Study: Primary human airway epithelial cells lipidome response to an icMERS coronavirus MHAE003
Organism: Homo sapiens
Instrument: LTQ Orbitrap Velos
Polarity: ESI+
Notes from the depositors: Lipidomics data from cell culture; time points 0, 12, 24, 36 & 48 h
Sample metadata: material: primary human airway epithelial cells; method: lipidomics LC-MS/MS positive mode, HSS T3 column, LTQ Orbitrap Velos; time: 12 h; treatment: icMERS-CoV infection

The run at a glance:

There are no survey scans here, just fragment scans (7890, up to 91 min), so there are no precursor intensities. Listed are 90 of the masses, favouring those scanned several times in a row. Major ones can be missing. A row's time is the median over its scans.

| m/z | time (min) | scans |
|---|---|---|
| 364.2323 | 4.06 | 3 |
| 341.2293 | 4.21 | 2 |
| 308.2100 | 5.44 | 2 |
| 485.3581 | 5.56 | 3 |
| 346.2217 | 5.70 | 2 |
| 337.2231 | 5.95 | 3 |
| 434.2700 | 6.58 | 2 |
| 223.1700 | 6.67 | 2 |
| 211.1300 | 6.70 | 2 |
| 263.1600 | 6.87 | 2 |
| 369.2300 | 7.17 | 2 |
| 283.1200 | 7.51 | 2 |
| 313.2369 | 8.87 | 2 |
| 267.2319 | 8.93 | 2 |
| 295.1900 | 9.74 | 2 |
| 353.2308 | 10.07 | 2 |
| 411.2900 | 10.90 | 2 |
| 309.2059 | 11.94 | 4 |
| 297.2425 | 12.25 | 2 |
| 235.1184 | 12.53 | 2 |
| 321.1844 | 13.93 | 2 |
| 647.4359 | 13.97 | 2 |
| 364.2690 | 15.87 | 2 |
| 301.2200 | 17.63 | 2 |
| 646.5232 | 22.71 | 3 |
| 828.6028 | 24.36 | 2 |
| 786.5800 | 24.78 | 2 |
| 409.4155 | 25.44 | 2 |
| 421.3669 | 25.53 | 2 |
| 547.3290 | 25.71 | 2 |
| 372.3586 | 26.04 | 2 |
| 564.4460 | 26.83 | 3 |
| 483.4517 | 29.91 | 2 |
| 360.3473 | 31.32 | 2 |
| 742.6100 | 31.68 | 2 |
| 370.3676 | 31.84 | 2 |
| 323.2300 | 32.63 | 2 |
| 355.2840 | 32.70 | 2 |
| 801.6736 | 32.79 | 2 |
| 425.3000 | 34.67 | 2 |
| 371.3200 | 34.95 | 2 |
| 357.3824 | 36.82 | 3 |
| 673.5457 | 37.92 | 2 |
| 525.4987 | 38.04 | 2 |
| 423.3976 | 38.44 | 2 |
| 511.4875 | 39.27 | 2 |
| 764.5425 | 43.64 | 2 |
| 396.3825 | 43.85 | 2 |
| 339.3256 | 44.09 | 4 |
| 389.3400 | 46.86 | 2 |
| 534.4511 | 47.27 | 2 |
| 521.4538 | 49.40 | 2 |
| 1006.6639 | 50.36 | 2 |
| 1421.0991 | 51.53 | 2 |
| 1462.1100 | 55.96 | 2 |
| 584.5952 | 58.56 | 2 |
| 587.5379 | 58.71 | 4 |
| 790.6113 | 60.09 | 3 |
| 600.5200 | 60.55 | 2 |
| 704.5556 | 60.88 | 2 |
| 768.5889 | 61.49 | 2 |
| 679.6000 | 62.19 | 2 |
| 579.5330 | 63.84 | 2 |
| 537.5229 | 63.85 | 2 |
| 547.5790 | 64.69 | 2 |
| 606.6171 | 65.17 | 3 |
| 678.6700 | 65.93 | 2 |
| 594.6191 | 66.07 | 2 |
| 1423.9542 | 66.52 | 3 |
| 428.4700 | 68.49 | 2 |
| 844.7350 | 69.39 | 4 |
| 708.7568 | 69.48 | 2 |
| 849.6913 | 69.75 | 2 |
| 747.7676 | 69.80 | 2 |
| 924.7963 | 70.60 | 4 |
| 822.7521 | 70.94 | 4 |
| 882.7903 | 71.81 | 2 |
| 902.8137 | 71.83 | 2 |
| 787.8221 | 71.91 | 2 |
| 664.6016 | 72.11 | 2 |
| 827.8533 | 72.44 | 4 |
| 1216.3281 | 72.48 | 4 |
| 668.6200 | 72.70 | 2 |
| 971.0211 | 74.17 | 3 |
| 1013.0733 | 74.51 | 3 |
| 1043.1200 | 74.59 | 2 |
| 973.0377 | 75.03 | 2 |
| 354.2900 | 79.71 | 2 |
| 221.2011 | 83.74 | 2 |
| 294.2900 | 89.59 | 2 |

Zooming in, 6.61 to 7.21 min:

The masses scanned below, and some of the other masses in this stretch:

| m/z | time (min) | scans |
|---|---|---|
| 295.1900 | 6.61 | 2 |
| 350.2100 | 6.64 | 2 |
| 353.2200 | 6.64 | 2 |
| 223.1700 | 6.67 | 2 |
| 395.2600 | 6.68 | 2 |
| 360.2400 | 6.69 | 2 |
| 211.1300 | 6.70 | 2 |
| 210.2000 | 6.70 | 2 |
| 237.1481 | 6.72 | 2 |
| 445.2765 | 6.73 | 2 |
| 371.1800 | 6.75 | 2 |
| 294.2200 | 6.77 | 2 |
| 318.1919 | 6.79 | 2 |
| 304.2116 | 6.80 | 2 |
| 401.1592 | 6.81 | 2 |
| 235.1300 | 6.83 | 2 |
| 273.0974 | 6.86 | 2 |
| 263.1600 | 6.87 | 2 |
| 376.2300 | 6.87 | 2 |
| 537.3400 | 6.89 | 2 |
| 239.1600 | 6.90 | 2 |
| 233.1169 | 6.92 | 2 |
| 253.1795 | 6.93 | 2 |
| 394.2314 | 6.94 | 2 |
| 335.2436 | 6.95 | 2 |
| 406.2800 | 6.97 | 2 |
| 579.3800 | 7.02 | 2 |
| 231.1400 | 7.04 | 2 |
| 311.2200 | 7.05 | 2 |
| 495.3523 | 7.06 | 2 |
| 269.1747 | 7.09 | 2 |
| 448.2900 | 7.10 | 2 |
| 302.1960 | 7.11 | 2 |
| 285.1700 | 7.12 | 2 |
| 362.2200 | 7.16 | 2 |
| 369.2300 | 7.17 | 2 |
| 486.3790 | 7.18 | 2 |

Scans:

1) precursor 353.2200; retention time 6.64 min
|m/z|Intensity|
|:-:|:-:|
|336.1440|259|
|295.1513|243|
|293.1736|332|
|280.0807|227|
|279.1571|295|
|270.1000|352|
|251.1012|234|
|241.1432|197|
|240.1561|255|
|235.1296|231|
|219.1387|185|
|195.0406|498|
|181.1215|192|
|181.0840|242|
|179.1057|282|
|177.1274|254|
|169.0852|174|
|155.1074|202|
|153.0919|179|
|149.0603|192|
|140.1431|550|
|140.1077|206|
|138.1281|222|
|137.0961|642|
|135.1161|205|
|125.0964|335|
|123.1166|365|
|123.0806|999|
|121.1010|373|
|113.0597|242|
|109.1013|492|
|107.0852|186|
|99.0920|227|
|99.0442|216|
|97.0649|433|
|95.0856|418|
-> Fragments with one fitting formula: 155.1074 C9H15O2+, 140.1431 C9H18N+, 140.1077 C8H14NO+, 138.1281 C9H16N+, 137.0961 C9H13O+, 135.1161 C10H15+, 125.0964 C8H13O+, 123.1166 C9H15+, 123.0806 C8H11O+, 121.1010 C9H13+, 113.0597 C6H9O2+, 109.1013 C8H13+, 107.0852 C8H11+, 99.0920 C5H11N2+, 99.0442 C5H7O2+, 97.0649 C6H9O+, 95.0856 C7H11+. Formula: undetermined. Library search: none.

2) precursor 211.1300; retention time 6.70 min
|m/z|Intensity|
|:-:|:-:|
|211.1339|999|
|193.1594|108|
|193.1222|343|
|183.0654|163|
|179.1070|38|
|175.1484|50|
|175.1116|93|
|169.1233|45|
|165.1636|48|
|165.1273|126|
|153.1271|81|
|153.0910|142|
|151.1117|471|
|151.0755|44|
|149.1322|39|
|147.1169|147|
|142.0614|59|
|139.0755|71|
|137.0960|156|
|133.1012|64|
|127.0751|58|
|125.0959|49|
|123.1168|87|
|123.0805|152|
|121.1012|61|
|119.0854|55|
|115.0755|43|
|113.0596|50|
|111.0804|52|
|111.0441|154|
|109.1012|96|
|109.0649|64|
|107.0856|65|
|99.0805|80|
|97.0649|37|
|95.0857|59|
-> Composition C12H19O3+; not identified further.
Peak formulas, by exact mass:
211.1339: precursor
193.1222: C12H17O2+ loss of H2O
179.1070: C11H15O2+ loss of CH4O
175.1116: C12H15O+ loss of 2 H2O
169.1233: C10H17O2+ loss of C2H2O
165.1273: C11H17O+ loss of CH2O2
153.1271: C10H17O+ loss of C2H2O2
153.0910: C9H13O2+ loss of C3H6O
151.1117: C10H15O+ loss of C2H4O2
151.0755: C9H11O2+ loss of C3H8O
149.1322: C11H17+ loss of CH2O3
147.1169: C11H15+ loss of CH2O2 + H2O
139.0755: C8H11O2+ loss of C4H8O
137.0960: C9H13O+ loss of C3H6O2
133.1012: C10H13+ loss of C2H6O3
127.0751: C7H11O2+ loss of C5H8O
125.0959: C8H13O+ loss of C4H6O2
123.1168: C9H15+ loss of C3H4O3
123.0805: C8H11O+ loss of C4H8O2
121.1012: C9H13+ loss of C3H6O3
119.0854: C9H11+ loss of C3H8O3
115.0755: C6H11O2+ loss of C6H8O
113.0596: C6H9O2+ loss of C6H10O
111.0804: C7H11O+
111.0441: C6H7O2+
109.1012: C8H13+
109.0649: C7H9O+
107.0856: C8H11+
99.0805: C6H11O+
97.0649: C6H9O+
95.0857: C7H11+

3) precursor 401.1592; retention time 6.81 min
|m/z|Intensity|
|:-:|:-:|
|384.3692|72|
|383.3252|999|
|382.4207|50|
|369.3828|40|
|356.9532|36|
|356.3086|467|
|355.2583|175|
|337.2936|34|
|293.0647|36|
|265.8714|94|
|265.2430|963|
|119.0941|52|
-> Tentative composition C22H25O7+. This scan alone may not settle the call. Some main peaks are unassigned, so the spectrum may be mixed.

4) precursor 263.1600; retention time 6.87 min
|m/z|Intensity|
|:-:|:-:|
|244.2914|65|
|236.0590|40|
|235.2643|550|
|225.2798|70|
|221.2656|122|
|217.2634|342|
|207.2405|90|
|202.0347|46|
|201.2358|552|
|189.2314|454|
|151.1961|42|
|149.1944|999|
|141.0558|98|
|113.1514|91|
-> Tentative composition C11H23N2O5+. This ion alone may not settle the call. Some main peaks are unassigned, so the spectrum may be mixed.

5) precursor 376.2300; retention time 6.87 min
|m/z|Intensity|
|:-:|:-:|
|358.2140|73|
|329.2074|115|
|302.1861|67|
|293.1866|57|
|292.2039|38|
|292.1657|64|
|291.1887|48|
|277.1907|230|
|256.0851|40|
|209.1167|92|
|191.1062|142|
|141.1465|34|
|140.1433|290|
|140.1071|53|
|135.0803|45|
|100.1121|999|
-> Fragments with one fitting formula: 140.1433 C9H18N+, 140.1071 C8H14NO+, 100.1121 C6H14N+. Formula: undetermined. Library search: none.

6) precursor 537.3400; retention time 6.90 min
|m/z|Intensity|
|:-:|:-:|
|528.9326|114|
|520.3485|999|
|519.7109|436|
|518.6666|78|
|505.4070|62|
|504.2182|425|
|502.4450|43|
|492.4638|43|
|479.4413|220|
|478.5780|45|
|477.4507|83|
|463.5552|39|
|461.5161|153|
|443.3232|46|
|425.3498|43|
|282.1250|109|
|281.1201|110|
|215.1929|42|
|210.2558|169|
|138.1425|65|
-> Likely siloxane background ion. This scan alone may not settle the call.

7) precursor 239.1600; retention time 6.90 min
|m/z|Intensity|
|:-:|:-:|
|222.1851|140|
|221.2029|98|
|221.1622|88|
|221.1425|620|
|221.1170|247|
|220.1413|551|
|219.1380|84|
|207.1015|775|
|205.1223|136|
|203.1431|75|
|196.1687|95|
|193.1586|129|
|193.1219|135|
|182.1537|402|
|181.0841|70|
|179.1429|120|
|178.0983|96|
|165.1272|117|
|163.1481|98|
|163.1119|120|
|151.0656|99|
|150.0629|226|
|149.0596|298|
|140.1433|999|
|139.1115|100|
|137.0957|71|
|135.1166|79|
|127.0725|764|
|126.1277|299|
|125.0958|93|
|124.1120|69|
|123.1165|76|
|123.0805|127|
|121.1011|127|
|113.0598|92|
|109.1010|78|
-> Formula: undetermined. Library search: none.

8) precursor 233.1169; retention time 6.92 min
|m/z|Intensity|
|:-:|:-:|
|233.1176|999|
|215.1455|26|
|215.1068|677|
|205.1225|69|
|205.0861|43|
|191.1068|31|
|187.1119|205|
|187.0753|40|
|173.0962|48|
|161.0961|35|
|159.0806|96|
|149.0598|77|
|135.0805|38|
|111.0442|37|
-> Composition C14H17O3+; not identified further.
Peak formulas, by exact mass:
233.1176: precursor
215.1068: C14H15O2+ loss of H2O
205.1225: C13H17O2+ loss of CO
205.0861: C12H13O3+ loss of C2H4
191.1068: C12H15O2+ loss of C2H2O
187.1119: C13H15O+ loss of CH2O2
187.0753: C12H11O2+ loss of C2H6O
173.0962: C12H13O+ loss of C2H4O2
161.0961: C11H13O+ loss of C3H4O2
159.0806: C11H11O+ loss of C3H6O2
149.0598: C9H9O2+ loss of C5H8O
135.0805: C9H11O+ loss of C5H6O2
111.0442: C6H7O2+

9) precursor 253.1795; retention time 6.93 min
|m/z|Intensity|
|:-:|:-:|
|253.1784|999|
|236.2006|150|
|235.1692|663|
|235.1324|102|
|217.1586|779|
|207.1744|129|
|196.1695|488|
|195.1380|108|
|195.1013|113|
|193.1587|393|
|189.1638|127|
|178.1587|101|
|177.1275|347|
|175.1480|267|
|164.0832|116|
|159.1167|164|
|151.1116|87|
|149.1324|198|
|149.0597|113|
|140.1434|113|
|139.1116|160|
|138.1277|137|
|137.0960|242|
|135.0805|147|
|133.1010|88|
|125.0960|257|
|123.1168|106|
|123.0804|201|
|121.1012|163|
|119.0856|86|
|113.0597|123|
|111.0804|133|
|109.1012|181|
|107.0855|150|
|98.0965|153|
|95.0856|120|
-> Losses from the precursor: H2O to 235.1692, 2 H2O to 217.1586, CH2O2 to 207.1744, C2H4O2 to 193.1587. Fragments with one fitting formula: 149.1324 C11H17+, 135.0805 C9H11O+, 133.1010 C10H13+, 123.1168 C9H15+, 121.1012 C9H13+, 119.0856 C9H11+, 113.0597 C6H9O2+, 111.0804 C7H11O+, 109.1012 C8H13+, 107.0855 C8H11+, 95.0856 C7H11+. Formula: undetermined. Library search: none.

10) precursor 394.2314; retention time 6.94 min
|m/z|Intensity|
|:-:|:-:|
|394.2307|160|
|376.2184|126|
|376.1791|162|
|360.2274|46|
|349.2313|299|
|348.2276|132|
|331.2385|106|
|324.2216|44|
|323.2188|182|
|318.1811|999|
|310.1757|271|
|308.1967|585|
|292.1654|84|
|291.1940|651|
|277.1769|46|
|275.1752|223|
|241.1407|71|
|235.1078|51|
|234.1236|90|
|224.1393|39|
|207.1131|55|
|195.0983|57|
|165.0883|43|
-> Losses from the precursor: CH2O2 to 348.2276. Ranked ion formulas (unconfirmed): C20H32N3O5+, score 0.16. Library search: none.

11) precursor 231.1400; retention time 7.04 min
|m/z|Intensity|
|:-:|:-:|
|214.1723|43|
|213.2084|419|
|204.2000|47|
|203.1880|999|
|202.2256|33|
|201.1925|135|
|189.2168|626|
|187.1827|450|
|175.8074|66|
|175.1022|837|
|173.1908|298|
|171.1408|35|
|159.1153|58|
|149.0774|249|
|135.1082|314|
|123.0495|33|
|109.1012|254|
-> Fragments with one fitting formula: 109.1012 C8H13+. Formula: undetermined. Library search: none.

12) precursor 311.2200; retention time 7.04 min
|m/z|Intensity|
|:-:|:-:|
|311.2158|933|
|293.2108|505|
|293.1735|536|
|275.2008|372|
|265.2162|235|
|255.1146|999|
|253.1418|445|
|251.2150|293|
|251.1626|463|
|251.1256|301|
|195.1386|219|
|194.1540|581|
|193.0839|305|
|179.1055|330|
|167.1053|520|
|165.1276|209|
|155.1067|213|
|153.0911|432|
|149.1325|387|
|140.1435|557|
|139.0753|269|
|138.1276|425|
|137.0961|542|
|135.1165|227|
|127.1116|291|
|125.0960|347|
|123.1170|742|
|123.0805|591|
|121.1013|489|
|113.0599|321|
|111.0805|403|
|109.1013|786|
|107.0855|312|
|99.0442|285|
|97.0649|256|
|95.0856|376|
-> Tentative composition C18H31O4+. This scan alone may not settle the call.
Peak formulas, by exact mass:
293.2108: C18H29O3+ loss of H2O
275.2008: C18H27O2+ loss of 2 H2O
265.2162: C17H29O2+ loss of CH2O2
195.1386: C12H19O2+
165.1276: C11H17O+
155.1067: C9H15O2+
153.0911: C9H13O2+
149.1325: C11H17+
139.0753: C8H11O2+
137.0961: C9H13O+
135.1165: C10H15+
127.1116: C8H15O+
125.0960: C8H13O+
123.1170: C9H15+
123.0805: C8H11O+
121.1013: C9H13+
113.0599: C6H9O2+
111.0805: C7H11O+
109.1013: C8H13+
107.0855: C8H11+
99.0442: C5H7O2+
97.0649: C6H9O+
95.0856: C7H11+

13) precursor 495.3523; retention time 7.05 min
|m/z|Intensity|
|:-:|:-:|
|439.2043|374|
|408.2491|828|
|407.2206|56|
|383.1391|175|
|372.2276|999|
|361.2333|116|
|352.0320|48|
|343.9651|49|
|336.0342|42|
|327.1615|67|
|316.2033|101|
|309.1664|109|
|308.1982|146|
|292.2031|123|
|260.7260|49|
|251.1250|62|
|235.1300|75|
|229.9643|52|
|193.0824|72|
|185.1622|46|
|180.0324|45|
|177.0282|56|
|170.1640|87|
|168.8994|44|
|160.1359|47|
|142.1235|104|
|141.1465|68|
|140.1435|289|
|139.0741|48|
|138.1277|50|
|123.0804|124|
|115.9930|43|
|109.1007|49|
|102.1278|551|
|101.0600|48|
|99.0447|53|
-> Fragments with one fitting formula: 142.1235 C8H16NO+, 140.1435 C9H18N+, 138.1277 C9H16N+, 102.1278 C6H16N+, 99.0447 C5H7O2+. Formula: undetermined. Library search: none.

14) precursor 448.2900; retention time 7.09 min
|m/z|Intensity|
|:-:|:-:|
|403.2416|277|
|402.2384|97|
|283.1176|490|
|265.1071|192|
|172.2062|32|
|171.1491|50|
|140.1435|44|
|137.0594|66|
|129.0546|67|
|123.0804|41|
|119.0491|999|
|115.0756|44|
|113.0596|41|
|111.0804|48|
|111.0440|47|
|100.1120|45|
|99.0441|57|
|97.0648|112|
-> Fragments with one fitting formula: 129.0546 C6H9O3+, 99.0441 C5H7O2+, 97.0648 C6H9O+. Ranked ion formulas (unconfirmed): C22H42NO8+, score 0.12. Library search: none.

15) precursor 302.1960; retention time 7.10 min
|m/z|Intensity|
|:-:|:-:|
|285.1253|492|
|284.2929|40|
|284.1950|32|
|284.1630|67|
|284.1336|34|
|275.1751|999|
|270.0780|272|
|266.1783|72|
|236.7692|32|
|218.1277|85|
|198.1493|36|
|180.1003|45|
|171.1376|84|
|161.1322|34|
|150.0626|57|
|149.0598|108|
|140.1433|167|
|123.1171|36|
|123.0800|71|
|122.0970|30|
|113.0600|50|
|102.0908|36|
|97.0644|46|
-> Losses from the precursor: C6H10O5 to 140.1433. Fragments with one fitting formula: 140.1433 C9H18N+, 113.0600 C6H9O2+. Formula: undetermined. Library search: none.

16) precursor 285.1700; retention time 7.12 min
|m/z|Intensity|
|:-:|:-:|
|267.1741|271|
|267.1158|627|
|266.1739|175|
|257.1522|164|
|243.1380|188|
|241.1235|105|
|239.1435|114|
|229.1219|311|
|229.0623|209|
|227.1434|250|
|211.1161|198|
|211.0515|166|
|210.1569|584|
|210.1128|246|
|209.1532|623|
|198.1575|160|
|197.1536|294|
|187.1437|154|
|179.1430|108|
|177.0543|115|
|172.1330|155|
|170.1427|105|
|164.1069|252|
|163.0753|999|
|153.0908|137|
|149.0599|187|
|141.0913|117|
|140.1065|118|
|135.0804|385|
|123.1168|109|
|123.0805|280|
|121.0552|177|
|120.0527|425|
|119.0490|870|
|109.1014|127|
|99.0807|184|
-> Losses from the precursor: C6H10O5 to 123.1168. Fragments with one fitting formula: 141.0913 C8H13O2+, 135.0804 C9H11O+, 123.1168 C9H15+, 123.0805 C8H11O+, 109.1014 C8H13+, 99.0807 C6H11O+. Formula: undetermined. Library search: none.

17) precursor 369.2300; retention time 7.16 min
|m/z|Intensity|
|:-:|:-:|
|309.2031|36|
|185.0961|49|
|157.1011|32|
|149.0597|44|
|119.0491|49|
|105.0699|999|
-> Fragments with one fitting formula: 105.0699 C8H9+. Ranked ion formulas (unconfirmed): C17H37O6S+, score 0.12. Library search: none.

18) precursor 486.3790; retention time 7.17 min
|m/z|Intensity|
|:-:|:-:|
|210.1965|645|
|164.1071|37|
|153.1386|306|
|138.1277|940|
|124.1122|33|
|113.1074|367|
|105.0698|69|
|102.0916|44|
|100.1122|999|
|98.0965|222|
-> Fragments with one fitting formula: 153.1386 C9H17N2+, 138.1277 C9H16N+, 113.1074 C6H13N2+, 105.0698 C8H9+, 100.1122 C6H14N+, 98.0965 C6H12N+. Ranked ion formulas (unconfirmed): C28H48N5O2+, score 0.16. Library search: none.

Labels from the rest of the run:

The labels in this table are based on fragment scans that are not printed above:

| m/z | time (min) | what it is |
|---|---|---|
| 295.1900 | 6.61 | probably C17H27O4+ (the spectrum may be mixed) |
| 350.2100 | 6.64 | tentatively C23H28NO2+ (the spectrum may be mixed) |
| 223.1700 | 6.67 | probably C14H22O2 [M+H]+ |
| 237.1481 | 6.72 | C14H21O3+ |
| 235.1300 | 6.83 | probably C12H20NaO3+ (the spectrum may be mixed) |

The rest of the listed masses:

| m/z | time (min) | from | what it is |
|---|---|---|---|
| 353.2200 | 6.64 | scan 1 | unassigned |
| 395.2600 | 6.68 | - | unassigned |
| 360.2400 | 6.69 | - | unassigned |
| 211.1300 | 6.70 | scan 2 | C12H19O3+ |
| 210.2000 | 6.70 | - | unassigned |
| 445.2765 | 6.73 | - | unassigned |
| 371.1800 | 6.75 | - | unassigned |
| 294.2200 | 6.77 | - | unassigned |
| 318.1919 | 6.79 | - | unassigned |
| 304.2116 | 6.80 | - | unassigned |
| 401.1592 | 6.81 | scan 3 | tentatively C22H25O7+ (the spectrum may be mixed) |
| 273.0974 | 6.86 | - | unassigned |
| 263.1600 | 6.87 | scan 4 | tentatively C11H23N2O5+ (the spectrum may be mixed) |
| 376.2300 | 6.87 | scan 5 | unassigned |
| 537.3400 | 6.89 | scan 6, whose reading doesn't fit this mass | unassigned |
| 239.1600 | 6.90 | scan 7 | unassigned |
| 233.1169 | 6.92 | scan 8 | C14H17O3+ |
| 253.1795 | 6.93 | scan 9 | unassigned |
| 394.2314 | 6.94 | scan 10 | unassigned |
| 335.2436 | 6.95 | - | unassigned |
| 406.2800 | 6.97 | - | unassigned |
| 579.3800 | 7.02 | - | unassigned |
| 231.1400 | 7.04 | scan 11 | unassigned |
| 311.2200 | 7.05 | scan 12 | tentatively C18H31O4+ |
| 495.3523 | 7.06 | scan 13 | unassigned |
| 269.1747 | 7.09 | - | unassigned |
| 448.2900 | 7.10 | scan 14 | unassigned |
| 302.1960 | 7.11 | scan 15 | unassigned |
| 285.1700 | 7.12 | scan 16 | unassigned |
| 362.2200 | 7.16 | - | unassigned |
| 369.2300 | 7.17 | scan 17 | unassigned |
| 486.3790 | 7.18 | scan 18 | unassigned |